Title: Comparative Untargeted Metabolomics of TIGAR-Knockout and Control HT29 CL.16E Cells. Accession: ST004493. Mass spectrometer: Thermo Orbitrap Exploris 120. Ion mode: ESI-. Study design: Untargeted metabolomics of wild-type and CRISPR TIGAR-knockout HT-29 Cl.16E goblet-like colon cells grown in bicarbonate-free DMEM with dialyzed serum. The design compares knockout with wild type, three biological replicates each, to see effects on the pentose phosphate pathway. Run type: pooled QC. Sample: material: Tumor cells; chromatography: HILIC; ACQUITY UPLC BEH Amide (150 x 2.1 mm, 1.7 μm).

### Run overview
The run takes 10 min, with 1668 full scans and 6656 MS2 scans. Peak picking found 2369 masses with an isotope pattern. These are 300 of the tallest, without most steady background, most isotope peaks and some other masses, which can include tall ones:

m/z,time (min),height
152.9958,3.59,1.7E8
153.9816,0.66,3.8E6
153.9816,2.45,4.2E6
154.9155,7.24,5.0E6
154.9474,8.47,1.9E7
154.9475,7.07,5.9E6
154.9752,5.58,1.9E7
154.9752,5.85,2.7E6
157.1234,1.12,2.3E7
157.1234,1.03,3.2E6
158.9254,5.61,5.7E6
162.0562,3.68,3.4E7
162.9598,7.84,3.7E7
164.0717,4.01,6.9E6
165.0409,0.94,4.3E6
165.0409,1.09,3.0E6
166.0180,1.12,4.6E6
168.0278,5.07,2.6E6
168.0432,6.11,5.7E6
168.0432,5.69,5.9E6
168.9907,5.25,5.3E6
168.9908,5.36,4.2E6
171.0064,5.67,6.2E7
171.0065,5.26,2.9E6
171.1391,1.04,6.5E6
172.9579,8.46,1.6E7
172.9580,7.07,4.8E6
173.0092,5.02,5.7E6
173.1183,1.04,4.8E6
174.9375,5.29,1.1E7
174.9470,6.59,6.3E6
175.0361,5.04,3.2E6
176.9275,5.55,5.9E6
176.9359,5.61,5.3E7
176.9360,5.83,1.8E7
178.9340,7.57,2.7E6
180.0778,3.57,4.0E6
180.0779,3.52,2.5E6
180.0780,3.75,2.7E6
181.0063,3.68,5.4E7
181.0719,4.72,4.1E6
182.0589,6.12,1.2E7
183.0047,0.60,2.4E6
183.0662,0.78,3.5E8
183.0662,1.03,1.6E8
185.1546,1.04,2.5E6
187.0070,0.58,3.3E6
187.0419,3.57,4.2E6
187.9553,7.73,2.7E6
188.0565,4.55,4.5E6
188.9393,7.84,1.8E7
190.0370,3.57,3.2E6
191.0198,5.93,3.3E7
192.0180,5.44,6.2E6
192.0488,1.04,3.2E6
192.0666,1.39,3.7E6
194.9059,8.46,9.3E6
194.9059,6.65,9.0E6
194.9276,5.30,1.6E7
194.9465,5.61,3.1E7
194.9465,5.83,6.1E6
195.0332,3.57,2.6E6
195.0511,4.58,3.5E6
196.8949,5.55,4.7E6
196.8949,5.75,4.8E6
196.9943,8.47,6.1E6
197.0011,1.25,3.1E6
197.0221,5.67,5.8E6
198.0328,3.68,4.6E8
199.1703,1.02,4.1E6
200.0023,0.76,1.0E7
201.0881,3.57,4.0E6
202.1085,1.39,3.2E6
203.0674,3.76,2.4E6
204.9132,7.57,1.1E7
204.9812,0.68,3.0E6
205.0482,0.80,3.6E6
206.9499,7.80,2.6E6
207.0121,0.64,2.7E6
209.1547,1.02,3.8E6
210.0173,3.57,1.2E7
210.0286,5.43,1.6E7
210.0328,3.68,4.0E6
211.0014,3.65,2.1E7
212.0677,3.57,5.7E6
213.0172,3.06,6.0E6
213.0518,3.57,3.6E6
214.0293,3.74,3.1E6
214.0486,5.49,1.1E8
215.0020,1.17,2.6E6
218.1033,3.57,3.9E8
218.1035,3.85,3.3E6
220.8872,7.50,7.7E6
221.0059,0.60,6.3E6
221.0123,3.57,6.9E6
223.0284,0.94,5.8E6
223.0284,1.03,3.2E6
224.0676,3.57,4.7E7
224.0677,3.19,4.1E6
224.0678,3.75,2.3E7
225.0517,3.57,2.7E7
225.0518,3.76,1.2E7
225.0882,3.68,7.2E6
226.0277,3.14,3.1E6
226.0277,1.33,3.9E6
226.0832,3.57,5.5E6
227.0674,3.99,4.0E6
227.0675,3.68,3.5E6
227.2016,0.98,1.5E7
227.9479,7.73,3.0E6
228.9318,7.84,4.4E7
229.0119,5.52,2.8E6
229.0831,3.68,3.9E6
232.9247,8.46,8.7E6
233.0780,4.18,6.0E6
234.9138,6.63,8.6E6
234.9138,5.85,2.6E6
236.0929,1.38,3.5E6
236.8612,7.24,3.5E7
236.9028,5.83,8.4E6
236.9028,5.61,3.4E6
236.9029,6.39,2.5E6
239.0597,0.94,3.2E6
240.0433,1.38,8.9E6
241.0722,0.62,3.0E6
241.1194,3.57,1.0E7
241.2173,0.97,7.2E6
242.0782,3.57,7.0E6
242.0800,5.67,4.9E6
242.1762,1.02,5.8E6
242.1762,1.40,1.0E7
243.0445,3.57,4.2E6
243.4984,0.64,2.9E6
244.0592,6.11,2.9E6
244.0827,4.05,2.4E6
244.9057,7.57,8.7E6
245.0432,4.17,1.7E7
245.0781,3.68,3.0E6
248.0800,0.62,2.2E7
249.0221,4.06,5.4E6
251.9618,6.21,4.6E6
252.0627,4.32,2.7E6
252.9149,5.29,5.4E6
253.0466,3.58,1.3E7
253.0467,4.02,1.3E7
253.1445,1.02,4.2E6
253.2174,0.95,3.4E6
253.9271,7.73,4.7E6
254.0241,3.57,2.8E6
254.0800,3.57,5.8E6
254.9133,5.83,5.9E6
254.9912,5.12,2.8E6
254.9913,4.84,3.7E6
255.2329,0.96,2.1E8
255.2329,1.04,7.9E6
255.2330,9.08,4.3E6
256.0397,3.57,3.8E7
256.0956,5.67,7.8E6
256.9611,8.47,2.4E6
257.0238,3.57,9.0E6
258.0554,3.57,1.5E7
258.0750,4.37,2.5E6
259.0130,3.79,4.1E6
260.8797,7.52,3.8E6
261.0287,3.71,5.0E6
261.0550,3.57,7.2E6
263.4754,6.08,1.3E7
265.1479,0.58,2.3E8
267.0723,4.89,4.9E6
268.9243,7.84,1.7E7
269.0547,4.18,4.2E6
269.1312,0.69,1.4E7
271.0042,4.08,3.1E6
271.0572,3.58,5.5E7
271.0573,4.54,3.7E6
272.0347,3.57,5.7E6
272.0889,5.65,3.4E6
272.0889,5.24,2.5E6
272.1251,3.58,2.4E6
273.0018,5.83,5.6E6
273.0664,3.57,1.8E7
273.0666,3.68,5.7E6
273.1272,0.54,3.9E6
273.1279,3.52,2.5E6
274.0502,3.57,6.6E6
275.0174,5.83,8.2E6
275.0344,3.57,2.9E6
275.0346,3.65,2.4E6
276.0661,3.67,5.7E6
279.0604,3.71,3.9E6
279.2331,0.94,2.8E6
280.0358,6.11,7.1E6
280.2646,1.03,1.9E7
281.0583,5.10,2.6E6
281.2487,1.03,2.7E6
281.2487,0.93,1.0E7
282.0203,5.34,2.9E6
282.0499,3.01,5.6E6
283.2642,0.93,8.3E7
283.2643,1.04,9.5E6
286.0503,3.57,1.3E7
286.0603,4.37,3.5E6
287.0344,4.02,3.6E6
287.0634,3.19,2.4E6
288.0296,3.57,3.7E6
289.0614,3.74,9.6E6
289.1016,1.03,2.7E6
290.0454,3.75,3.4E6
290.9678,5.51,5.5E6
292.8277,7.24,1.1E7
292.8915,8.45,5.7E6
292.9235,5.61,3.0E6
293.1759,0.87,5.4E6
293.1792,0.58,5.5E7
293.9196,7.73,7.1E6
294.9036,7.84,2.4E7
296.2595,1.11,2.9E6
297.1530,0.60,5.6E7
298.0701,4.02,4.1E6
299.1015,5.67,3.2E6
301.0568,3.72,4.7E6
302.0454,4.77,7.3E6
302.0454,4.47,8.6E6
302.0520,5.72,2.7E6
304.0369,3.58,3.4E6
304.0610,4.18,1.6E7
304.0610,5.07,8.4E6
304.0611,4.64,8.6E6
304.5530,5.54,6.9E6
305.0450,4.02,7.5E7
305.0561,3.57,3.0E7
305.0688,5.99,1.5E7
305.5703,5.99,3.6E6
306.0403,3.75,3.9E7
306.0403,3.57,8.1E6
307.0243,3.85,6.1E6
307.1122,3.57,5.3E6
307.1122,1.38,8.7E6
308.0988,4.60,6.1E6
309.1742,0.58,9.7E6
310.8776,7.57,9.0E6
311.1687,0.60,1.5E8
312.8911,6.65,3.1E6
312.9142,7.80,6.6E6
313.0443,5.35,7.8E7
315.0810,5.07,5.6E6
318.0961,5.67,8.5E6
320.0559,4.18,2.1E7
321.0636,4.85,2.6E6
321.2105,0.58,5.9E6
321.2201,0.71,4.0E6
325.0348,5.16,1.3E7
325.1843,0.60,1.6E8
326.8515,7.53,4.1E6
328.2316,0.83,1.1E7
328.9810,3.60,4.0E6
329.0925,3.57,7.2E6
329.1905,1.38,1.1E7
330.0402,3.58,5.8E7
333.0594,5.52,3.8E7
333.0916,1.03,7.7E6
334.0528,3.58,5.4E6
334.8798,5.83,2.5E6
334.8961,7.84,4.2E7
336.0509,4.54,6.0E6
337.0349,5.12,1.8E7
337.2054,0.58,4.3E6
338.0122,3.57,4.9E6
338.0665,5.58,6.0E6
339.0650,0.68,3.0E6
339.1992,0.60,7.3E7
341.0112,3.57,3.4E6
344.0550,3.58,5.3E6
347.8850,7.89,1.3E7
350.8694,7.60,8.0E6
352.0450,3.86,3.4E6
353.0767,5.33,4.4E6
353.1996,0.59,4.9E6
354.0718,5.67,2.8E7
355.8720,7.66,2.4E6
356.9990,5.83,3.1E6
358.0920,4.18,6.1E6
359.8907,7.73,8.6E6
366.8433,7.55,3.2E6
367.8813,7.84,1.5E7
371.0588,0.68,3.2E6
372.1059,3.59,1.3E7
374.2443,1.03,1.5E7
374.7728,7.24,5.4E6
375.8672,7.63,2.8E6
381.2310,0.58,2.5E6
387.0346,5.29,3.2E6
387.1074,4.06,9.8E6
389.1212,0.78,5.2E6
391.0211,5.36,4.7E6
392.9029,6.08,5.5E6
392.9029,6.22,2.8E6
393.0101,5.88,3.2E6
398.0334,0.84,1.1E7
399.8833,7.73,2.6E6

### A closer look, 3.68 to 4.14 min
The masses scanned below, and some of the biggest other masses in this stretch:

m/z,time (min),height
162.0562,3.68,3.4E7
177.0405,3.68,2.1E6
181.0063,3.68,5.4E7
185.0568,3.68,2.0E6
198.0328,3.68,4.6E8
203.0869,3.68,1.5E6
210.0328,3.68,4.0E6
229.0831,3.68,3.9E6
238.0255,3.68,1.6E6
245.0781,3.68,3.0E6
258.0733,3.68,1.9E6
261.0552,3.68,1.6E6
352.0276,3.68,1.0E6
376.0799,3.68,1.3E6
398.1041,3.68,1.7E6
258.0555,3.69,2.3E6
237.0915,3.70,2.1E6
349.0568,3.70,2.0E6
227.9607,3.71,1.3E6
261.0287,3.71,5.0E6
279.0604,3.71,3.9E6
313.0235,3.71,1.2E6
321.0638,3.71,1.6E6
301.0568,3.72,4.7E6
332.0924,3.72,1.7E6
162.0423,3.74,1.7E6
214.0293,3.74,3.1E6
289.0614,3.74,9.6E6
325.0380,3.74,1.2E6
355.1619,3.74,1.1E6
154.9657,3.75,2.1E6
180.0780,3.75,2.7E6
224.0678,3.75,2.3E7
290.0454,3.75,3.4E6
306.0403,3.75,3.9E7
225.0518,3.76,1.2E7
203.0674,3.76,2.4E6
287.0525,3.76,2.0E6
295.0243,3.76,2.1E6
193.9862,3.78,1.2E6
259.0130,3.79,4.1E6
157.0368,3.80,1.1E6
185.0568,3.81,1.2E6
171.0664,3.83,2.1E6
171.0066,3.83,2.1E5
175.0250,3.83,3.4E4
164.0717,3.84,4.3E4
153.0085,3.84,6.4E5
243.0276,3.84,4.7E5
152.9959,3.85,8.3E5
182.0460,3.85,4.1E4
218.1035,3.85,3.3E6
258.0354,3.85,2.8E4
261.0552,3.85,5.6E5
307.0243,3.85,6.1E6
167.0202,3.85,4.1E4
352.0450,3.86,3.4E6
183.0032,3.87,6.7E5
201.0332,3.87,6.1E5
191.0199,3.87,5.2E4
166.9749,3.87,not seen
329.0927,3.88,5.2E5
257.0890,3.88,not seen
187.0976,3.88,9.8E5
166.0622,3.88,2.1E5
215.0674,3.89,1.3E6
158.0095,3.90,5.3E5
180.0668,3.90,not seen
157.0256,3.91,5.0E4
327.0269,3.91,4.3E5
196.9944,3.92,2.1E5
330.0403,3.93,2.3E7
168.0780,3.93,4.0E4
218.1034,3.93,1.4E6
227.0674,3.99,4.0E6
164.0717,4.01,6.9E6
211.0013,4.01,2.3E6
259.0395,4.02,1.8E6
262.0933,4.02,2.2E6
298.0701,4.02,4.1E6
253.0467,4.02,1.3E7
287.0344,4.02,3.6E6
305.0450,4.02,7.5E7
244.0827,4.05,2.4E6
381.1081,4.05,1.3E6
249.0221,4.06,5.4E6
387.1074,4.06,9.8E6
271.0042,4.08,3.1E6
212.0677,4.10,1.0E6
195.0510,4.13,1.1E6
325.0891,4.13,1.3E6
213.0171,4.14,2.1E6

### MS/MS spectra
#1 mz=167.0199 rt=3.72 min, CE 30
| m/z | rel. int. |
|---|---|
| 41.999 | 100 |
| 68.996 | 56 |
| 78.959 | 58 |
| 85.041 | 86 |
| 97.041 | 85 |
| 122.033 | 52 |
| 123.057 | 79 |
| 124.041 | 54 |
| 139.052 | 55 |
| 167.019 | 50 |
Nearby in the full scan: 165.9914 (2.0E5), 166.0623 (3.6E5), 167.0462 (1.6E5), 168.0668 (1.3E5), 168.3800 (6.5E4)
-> No annotation.

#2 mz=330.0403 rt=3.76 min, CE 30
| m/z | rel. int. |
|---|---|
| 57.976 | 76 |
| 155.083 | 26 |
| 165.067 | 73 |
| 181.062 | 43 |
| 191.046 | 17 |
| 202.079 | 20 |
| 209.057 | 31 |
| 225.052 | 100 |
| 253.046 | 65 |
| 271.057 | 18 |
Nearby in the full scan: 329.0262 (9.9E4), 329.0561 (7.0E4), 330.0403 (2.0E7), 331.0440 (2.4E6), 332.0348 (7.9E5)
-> C11H12N3O7S-; most likely C11H13N3O7S as [M-H]-. No structure assigned.
Annotated peaks: 271.057 C10H11N2O7- | 253.046 C10H9N2O6- | 225.052 C9H9N2O5- | 209.057 C9H9N2O4- | 191.046 C9H7N2O3- | 181.062 C8H9N2O3- | 165.067 C8H9N2O2- | 57.976 CNS-

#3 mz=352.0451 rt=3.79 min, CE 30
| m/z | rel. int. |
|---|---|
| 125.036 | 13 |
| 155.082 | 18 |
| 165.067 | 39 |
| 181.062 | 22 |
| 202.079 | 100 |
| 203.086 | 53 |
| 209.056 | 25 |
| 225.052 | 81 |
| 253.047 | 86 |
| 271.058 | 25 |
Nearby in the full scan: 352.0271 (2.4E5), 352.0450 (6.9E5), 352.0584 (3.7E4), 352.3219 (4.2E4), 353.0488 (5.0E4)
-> Ion formula probably C10H14N3O9S-. Likely class: Carboxylic acids and derivatives. This ion alone may not settle the call.
Annotated peaks: 271.058 C10H11N2O7- | 253.047 C10H9N2O6- | 225.052 C9H9N2O5- | 209.056 C9H9N2O4- | 181.062 C8H9N2O3- | 165.067 C8H9N2O2- | 155.082 C7H11N2O2- | 125.036 C5H5N2O2-

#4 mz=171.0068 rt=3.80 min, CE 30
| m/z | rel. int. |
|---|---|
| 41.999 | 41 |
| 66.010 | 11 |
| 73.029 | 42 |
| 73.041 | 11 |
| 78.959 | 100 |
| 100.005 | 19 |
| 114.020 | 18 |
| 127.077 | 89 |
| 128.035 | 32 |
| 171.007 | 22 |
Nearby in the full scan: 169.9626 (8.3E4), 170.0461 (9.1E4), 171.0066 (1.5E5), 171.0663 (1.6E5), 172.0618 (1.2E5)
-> C3H8O6P-; most likely C3H9O6P as [M-H]-. No structure assigned. Some main peaks are unassigned, so the spectrum may be mixed. The spectrum may be mixed.

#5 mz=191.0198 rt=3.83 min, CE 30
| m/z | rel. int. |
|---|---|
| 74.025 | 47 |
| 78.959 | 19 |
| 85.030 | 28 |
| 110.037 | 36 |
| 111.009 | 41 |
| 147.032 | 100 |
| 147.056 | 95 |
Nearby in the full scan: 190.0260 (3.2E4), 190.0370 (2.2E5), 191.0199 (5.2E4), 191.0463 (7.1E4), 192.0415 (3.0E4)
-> Ion formula C6H7O7-; adduct and structure open. The spectrum may be mixed.

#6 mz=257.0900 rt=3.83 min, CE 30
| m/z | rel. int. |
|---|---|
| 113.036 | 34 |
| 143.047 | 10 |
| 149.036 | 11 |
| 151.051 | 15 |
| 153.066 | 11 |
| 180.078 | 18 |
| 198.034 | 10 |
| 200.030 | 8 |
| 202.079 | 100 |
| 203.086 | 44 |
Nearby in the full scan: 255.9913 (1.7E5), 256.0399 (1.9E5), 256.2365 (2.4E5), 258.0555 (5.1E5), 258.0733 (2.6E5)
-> C9H13N4O5-; most likely C9H14N4O5 as [M-H]-. No structure assigned.

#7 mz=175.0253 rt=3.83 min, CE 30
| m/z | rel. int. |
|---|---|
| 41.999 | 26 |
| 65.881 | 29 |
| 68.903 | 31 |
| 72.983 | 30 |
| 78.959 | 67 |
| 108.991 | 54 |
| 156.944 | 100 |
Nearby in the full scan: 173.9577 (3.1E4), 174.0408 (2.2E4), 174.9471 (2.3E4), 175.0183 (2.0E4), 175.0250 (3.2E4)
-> Likely inorganic or metal-containing ion. The spectrum may be mixed.

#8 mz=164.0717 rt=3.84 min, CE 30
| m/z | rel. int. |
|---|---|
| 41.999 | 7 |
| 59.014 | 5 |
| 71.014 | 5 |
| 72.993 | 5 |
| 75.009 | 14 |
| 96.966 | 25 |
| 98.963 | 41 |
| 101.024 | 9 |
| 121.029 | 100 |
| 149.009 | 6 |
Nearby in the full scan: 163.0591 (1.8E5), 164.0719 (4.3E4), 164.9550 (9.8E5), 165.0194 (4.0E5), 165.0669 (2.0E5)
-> [M-H]- of C9H11NO2; a weak lead is Phenylalanine, NC(Cc1ccccc1)C(=O)O or something close to it. The spectrum may be mixed.
Annotated peaks: 121.029 C7H5O2- | 71.014 C3H3O2- | 59.014 C2H3O2- | 41.999 CNO-
Possible structures for C9H11NO2 [M-H]- (probability): Phenylalanine, NC(Cc1ccccc1)C(=O)O 0.32 | other 0.68

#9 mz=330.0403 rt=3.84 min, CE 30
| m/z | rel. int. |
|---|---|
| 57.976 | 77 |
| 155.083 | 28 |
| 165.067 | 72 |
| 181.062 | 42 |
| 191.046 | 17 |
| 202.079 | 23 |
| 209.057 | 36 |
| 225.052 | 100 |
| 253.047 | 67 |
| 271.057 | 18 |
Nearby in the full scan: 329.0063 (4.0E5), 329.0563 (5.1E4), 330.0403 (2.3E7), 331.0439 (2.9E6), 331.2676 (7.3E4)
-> C11H12N3O7S-; most likely C11H13N3O7S as [M-H]-. No structure assigned.
Annotated peaks: 271.057 C10H11N2O7- | 253.047 C10H9N2O6- | 225.052 C9H9N2O5- | 209.057 C9H9N2O4- | 191.046 C9H7N2O3- | 181.062 C8H9N2O3- | 165.067 C8H9N2O2- | 57.976 CNS-

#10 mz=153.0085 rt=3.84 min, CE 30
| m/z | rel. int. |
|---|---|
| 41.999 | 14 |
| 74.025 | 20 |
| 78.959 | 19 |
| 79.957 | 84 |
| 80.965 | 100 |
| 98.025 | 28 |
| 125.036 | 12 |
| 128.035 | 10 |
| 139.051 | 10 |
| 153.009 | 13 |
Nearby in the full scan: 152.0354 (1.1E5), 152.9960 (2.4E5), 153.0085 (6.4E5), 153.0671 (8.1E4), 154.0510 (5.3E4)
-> Fragments with one fitting formula: 74.025 C2H4NO2-. Commonly read as 74.025 (glycinate), though other structures fit.

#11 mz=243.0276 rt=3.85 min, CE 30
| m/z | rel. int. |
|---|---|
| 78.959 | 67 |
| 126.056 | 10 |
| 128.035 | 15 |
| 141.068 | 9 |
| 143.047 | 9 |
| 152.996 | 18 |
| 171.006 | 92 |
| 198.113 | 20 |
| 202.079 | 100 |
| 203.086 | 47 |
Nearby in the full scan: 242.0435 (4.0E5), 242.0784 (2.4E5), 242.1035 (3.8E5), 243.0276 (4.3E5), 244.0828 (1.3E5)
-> Ion formula probably C6H12O8P-.

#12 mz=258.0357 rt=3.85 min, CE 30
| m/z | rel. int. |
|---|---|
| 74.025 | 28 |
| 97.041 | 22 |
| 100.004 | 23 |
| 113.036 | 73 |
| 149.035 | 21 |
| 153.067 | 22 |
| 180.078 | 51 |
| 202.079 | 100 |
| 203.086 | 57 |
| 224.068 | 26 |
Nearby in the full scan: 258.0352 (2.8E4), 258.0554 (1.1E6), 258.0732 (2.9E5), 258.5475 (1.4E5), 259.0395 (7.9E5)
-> Fragments with one fitting formula: 113.036 C4H5N2O2-, 100.004 C3H2NO3-, 97.041 C4H5N2O-, 74.025 C2H4NO2-. Commonly read as 74.025 (glycinate), though other structures fit. The spectrum may be mixed.

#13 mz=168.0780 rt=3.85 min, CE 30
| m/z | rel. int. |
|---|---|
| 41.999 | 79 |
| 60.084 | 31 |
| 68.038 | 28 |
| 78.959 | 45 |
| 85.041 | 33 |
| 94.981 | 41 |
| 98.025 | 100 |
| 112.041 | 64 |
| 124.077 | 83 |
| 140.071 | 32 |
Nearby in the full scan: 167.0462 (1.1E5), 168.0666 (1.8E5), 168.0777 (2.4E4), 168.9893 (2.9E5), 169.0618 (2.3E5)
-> C7H10N3O2-; most likely C7H11N3O2 as [M-H]-. No structure assigned. The spectrum may be mixed.
Annotated peaks: 112.041 C5H6NO2- | 98.025 C4H4NO2- | 85.041 C3H5N2O- | 41.999 CNO-

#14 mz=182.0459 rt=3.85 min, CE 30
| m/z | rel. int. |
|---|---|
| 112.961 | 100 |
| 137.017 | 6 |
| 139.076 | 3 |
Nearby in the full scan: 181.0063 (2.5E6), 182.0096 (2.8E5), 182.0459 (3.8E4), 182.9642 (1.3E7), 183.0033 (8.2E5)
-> Ion formula probably C8H8NO4-. This ion alone may not settle the call. Some main peaks are unassigned, so the spectrum may be mixed. The spectrum may be mixed.

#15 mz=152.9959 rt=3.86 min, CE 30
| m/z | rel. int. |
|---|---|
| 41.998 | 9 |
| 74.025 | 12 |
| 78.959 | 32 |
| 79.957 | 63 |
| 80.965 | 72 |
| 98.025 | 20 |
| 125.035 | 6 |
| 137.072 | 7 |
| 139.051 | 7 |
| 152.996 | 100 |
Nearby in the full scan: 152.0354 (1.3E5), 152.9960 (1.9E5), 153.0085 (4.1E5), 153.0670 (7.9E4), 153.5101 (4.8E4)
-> Ion formula probably C3H6O5P-. This ion alone may not settle the call. Some main peaks are unassigned, so the spectrum may be mixed. The spectrum may be mixed.

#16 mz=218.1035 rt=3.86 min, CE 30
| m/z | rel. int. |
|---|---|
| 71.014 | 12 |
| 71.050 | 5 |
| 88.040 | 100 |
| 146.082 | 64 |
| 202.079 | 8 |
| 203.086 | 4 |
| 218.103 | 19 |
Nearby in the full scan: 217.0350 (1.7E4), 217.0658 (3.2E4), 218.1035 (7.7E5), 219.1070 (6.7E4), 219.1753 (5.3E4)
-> [M-H]-, C9H17NO5, CC(C)(CO)C(O)C(=O)NCCC(=O)O, pantothenic acid [level 2] No standard was run, so an isomer is possible. Compound class: Organooxygen compounds.
Annotated peaks: 218.103 C9H16NO5- precursor | 146.082 C6H12NO3- (piece *NC(=O)C(O)C(C)(C)CO) | 88.040 C3H6NO2- | 71.050 C4H7O- (piece *C(C)(C)CO) | 71.014 C3H3O2-

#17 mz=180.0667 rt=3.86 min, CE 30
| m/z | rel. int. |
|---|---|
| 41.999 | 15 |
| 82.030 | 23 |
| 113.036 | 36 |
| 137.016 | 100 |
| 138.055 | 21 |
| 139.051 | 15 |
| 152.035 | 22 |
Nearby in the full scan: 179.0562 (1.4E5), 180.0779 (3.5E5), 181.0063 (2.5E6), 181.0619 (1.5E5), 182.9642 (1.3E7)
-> Ion formula probably C9H10NO3-. This ion alone may not settle the call. Some main peaks are unassigned, so the spectrum may be mixed.

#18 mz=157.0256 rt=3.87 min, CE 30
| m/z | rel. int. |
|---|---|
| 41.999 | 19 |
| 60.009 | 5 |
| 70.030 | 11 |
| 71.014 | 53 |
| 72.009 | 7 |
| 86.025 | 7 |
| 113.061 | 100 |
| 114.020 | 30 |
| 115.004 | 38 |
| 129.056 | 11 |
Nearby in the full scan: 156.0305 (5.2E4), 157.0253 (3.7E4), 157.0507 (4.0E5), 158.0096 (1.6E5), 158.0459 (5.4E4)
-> Fragments with one fitting formula: 115.004 C4H3O4-, 114.020 C4H4NO3-, 86.025 C3H4NO2-, 72.009 C2H2NO2-, 71.014 C3H3O2-, 70.030 C3H4NO-. The spectrum may be mixed.

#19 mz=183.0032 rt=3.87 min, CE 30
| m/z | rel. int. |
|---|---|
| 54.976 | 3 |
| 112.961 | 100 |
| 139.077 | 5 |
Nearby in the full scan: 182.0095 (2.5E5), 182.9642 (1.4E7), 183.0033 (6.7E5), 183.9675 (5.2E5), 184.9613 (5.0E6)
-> Ion formula C9H6ClO2-; adduct and structure open. The selected precursor is its M+2 isotope peak. The spectrum may be mixed.

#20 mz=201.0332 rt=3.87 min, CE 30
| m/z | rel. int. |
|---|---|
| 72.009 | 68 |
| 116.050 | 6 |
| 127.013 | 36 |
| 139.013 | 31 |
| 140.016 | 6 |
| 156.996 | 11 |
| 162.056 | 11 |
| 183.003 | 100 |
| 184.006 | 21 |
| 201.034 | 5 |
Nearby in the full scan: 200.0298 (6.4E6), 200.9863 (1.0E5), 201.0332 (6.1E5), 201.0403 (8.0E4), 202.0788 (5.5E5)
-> Fragments with one fitting formula: 72.009 C2H2NO2-.

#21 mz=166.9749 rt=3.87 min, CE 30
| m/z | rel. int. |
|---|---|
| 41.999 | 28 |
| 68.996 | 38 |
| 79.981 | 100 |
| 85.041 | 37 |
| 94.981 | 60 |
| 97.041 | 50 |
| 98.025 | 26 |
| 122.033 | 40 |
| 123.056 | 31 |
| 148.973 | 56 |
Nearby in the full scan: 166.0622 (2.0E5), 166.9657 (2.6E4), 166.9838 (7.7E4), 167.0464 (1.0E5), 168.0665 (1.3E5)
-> Unknown.

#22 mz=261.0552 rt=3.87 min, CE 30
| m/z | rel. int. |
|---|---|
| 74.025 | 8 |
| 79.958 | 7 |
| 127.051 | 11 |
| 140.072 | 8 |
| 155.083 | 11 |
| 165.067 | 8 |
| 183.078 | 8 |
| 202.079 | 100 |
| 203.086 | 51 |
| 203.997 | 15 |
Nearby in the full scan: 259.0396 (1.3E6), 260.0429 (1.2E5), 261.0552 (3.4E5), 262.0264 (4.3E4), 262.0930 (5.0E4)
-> Fragments with one fitting formula: 155.083 C7H11N2O2-, 140.072 C7H10NO2-, 127.051 C5H7N2O2-, 74.025 C2H4NO2-.

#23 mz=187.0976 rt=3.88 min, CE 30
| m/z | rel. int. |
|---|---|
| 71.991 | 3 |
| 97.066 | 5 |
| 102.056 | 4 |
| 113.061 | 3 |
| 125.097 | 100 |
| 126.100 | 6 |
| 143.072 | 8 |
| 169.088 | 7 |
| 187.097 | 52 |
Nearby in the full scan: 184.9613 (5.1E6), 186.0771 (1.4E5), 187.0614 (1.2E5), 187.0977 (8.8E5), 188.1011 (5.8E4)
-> Neutral formula C9H16O4 ([M-H]-); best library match Azelaic acid, SMILES O=C(O)CCCCCCCC(=O)O. Belongs to Lipids and lipid-like molecules > Fatty Acyls.
Annotated peaks: 187.097 C9H15O4- precursor | 169.088 C9H13O3- | 125.097 C8H13O- | 97.066 C6H9O-

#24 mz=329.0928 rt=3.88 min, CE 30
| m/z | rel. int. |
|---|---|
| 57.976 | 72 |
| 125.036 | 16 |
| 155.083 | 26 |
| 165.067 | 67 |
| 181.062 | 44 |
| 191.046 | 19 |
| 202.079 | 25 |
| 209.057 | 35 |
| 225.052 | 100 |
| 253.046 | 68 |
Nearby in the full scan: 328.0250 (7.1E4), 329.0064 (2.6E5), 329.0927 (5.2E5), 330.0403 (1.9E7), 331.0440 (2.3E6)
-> Fragments with one fitting formula: 155.083 C7H11N2O2-, 125.036 C5H5N2O2-.

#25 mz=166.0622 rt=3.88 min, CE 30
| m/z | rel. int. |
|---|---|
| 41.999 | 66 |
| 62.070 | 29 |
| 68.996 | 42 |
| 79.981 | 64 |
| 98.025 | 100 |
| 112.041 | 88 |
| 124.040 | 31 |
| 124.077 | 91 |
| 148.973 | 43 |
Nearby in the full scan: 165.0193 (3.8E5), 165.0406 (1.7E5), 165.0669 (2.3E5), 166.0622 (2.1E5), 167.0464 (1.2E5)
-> C7H8N3O2-; most likely C7H9N3O2 as [M-H]-. No structure assigned.
Annotated peaks: 124.040 C6H6NO2- | 112.041 C5H6NO2- | 98.025 C4H4NO2- | 41.999 CNO-

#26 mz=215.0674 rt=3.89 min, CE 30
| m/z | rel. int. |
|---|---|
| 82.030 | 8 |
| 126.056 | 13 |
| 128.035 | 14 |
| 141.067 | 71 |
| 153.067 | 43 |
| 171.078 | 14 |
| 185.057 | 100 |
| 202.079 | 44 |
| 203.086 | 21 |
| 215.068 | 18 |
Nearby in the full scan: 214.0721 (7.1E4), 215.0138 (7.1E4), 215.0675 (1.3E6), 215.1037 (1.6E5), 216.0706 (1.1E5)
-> Ion formula C8H11N2O5-; adduct and structure open. Likely class: Carboxylic acids and derivatives.
Annotated peaks: 215.068 C8H11N2O5- precursor | 185.057 C7H9N2O4- | 171.078 C7H11N2O3- | 153.067 C7H9N2O2- | 141.067 C6H9N2O2- | 128.035 C5H6NO3- | 126.056 C6H8NO2- | 82.030 C4H4NO-

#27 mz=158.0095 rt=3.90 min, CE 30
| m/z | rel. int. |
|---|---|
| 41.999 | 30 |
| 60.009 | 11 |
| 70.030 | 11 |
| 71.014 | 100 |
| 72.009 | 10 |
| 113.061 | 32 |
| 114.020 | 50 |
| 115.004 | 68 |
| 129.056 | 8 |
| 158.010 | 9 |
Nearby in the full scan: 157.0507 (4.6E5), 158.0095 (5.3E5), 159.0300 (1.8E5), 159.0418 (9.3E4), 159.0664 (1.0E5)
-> C5H4NO5-; most likely C5H5NO5 as [M-H]-. No structure assigned. Likely class: Carboxylic acids and derivatives.
Annotated peaks: 158.010 C5H4NO5- precursor | 115.004 C4H3O4- | 114.020 C4H4NO3- | 72.009 C2H2NO2- | 71.014 C3H3O2- | 70.030 C3H4NO- | 60.009 CH2NO2- | 41.999 CNO-
Possible structures for C5H5NO5 [M-H]- (probability): 2-(2,5-dioxo-1,3-oxazolidin-4-yl)acetic acid, O=C(O)CC1NC(=O)OC1=O 0.14 | O=C1CC(C(=O)O)NC(=O)O1 (in silico) 0.13 | 2-isocyanatobutanedioic acid, O=C=NC(CC(=O)O)C(=O)O 0.10 | [(3S)-2,5-dioxooxolan-3-yl]carbamic acid, O=C(O)NC1CC(=O)OC1=O 0.05 | 5-amino-1,3-dioxepane-2,4,7-trione, NC1CC(=O)OC(=O)OC1=O 0.04 | other 0.54

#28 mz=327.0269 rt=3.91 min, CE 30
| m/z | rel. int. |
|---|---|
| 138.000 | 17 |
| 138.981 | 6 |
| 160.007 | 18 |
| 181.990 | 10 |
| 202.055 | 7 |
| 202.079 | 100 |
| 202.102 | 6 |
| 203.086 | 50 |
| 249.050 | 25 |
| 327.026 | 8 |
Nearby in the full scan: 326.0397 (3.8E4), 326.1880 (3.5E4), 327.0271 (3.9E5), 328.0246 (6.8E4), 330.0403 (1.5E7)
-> Ion formula probably C10H12N2NaO7S-. This ion alone may not settle the call. Some main peaks are unassigned, so the spectrum may be mixed.

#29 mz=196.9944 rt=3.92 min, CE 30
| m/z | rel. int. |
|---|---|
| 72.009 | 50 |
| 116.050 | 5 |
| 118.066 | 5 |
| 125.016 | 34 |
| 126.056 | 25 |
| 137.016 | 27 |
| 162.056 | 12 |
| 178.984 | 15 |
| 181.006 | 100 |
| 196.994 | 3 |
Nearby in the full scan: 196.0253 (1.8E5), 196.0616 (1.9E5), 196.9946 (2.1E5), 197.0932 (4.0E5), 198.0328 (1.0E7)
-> Unassigned. The spectrum may be mixed.

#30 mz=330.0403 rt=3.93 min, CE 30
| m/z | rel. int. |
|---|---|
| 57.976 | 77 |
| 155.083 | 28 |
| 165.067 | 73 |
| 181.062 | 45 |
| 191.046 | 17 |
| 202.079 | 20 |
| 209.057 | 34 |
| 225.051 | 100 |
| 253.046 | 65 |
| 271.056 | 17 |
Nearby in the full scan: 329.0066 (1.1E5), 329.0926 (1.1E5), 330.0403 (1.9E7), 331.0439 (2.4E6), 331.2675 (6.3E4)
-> C11H12N3O7S-; most likely C11H13N3O7S as [M-H]-. No structure assigned.
Annotated peaks: 271.056 C10H11N2O7- | 253.046 C10H9N2O6- | 225.051 C9H9N2O5- | 209.057 C9H9N2O4- | 191.046 C9H7N2O3- | 181.062 C8H9N2O3- | 165.067 C8H9N2O2- | 57.976 CNS-

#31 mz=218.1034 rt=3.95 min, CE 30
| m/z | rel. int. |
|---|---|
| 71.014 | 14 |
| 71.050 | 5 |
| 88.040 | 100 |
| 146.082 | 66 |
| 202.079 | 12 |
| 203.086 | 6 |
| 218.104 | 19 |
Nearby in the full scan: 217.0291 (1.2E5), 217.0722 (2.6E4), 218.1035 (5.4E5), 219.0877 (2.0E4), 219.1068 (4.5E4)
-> Putatively pantothenic acid (C9H17NO5, [M-H]-): CC(C)(CO)C(O)C(=O)NCCC(=O)O. Class: Organooxygen compounds.
Annotated peaks: 218.104 C9H16NO5- precursor | 146.082 C6H12NO3- (piece *NC(=O)C(O)C(C)(C)CO) | 88.040 C3H6NO2- | 71.050 C4H7O- (piece *C(C)(C)CO) | 71.014 C3H3O2-

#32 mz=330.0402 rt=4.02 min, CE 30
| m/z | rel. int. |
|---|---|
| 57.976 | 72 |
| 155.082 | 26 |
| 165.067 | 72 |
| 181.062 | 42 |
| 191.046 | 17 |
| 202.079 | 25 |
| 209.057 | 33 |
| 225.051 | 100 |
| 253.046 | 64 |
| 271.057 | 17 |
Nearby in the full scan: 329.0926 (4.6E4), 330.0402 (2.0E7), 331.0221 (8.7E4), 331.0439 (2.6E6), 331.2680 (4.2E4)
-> C11H12N3O7S-; most likely C11H13N3O7S as [M-H]-. No structure assigned.
Annotated peaks: 271.057 C10H11N2O7- | 253.046 C10H9N2O6- | 225.051 C9H9N2O5- | 209.057 C9H9N2O4- | 191.046 C9H7N2O3- | 181.062 C8H9N2O3- | 165.067 C8H9N2O2- | 57.976 CNS-

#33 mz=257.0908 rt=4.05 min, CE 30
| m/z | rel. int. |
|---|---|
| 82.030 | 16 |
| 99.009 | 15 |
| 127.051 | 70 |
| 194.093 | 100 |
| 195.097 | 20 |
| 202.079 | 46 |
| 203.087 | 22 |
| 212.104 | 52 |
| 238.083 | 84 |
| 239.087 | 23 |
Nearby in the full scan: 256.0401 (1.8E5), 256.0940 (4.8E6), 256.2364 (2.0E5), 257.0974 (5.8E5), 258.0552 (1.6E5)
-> Fragments with one fitting formula: 127.051 C5H7N2O2-, 99.009 C4H3O3-, 82.030 C4H4NO-.

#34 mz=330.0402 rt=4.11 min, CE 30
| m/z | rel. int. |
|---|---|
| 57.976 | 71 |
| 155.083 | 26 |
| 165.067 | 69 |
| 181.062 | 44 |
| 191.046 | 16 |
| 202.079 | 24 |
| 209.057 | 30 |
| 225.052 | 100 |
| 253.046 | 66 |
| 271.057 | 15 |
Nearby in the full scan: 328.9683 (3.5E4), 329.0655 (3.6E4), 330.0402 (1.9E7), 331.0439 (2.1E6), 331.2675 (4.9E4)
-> C11H12N3O7S-; most likely C11H13N3O7S as [M-H]-. No structure assigned.
Annotated peaks: 271.057 C10H11N2O7- | 253.046 C10H9N2O6- | 225.052 C9H9N2O5- | 209.057 C9H9N2O4- | 191.046 C9H7N2O3- | 181.062 C8H9N2O3- | 165.067 C8H9N2O2- | 57.976 CNS-

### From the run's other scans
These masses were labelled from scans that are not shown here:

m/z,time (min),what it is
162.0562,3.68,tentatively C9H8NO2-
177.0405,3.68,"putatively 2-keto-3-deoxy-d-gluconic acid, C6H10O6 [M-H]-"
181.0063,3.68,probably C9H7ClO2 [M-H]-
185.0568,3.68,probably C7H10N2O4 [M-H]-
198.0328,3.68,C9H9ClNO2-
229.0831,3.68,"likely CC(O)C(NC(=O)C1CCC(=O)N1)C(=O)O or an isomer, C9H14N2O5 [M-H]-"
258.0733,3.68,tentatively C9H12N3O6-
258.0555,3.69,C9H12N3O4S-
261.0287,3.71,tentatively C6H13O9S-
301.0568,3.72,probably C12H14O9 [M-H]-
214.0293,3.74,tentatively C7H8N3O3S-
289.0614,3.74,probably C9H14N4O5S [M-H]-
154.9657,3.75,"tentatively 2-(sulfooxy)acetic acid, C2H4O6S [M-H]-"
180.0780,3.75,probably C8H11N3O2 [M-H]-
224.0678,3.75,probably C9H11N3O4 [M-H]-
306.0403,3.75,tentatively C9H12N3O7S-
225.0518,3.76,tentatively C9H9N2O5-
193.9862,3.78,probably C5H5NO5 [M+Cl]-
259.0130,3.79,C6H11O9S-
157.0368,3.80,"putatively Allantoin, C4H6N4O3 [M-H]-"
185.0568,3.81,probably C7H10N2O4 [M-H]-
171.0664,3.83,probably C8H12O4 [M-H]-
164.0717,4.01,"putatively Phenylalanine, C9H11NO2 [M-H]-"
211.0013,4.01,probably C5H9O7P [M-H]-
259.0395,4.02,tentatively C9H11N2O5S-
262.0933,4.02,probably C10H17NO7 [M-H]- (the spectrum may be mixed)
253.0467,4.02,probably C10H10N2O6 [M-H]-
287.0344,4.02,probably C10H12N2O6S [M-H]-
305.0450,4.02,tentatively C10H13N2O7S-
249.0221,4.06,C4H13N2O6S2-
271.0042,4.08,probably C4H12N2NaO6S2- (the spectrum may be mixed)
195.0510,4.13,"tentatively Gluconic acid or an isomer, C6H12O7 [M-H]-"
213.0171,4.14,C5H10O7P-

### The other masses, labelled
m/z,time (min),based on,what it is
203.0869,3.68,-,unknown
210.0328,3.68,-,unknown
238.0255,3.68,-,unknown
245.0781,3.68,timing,probably [M+CH3COO]- of the molecule that gives 185.0568 (C7H10N2O4)
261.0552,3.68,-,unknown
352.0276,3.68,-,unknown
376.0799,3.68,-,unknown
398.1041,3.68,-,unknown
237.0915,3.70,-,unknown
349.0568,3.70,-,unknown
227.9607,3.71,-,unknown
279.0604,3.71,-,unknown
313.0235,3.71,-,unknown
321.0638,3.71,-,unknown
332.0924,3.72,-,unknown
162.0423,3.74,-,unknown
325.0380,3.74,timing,probably [M+Cl]- of the molecule that gives 289.0614 (C9H14N4O5S)
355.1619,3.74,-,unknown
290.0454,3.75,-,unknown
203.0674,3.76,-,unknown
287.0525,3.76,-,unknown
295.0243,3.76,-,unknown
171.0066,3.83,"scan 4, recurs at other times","probably C3H9O6P [M-H]- (the spectrum may be mixed) (perhaps background, or a peak's tail)"
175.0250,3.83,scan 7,probably an inorganic or metal-containing ion
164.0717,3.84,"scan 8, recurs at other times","tentatively Phenylalanine or an isomer, C9H11NO2 [M-H]- (the spectrum may be mixed) (perhaps background, or a peak's tail)"
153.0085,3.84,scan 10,unknown
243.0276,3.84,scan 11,tentatively C6H12O8P-
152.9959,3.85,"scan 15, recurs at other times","tentatively C3H6O5P- (the spectrum may be mixed) (perhaps background, or a peak's tail)"
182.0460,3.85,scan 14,tentatively C8H8NO4- (the spectrum may be mixed)
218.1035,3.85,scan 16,"putatively pantothenic acid, C9H17NO5 [M-H]-"
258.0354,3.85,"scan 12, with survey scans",probably an isotope peak of 256.0400
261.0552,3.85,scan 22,unknown
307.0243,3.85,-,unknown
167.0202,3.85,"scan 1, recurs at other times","unknown (perhaps background, or a peak's tail)"
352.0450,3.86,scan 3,tentatively C10H14N3O9S-
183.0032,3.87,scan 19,perhaps an isotope peak of C9H6ClO2-
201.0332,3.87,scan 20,unknown
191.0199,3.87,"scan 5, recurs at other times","probably C6H7O7- (the spectrum may be mixed) (perhaps background, or a peak's tail)"
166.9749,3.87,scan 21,unknown
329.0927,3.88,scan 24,unknown
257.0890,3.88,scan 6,"probably C9H14N4O5 [M-H]- (not in the survey scan, so doubtful)"
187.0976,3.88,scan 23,"putatively Azelaic acid, C9H16O4 [M-H]-"
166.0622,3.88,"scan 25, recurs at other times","probably C7H9N3O2 [M-H]- (perhaps background, or a peak's tail)"
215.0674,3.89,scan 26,C8H11N2O5-
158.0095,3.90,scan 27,probably C5H5NO5 [M-H]-
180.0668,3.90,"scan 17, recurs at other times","tentatively C9H10NO3- (the spectrum may be mixed) (not in the survey scan, so doubtful) (perhaps background, or a peak's tail)"
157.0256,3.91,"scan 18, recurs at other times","unknown (perhaps background, or a peak's tail)"
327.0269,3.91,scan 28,tentatively C10H12N2NaO7S- (the spectrum may be mixed)
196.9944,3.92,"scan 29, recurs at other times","unknown (perhaps background, or a peak's tail)"
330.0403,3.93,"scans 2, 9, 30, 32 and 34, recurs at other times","probably C11H13N3O7S [M-H]- (perhaps background, or a peak's tail)"
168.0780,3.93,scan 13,probably C7H11N3O2 [M-H]- (the spectrum may be mixed)
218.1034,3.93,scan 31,"putatively pantothenic acid, C9H17NO5 [M-H]-"
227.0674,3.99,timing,probably [M+NO3]- of the molecule that gives 164.0717 (putatively Phenylalanine)
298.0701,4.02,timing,probably [M+Cl]- of the molecule that gives 262.0933 (C10H17NO7)
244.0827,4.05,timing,probably [M-H-H2O]- of the molecule that gives 262.0933 (C10H17NO7)
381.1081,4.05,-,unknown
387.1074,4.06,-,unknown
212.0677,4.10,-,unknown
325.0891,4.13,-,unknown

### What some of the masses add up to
- At 3.68 min, 2 masses probably come from one molecule, C7H10N2O4: 185.0568 [M-H]- and 245.0781 [M+CH3COO]-.
- At 3.74 min, 2 masses probably come from one molecule, C9H14N4O5S: 289.0614 [M-H]- and 325.0380 [M+Cl]-.
- At 4.01 min, 2 masses probably come from one molecule, putatively Phenylalanine (C9H11NO2): 164.0717 [M-H]- and 227.0674 [M+NO3]-.
- At 4.02 min, 3 masses probably come from one molecule, C10H17NO7: 262.0933 [M-H]-, 298.0701 [M+Cl]- and 244.0827 [M-H-H2O]-.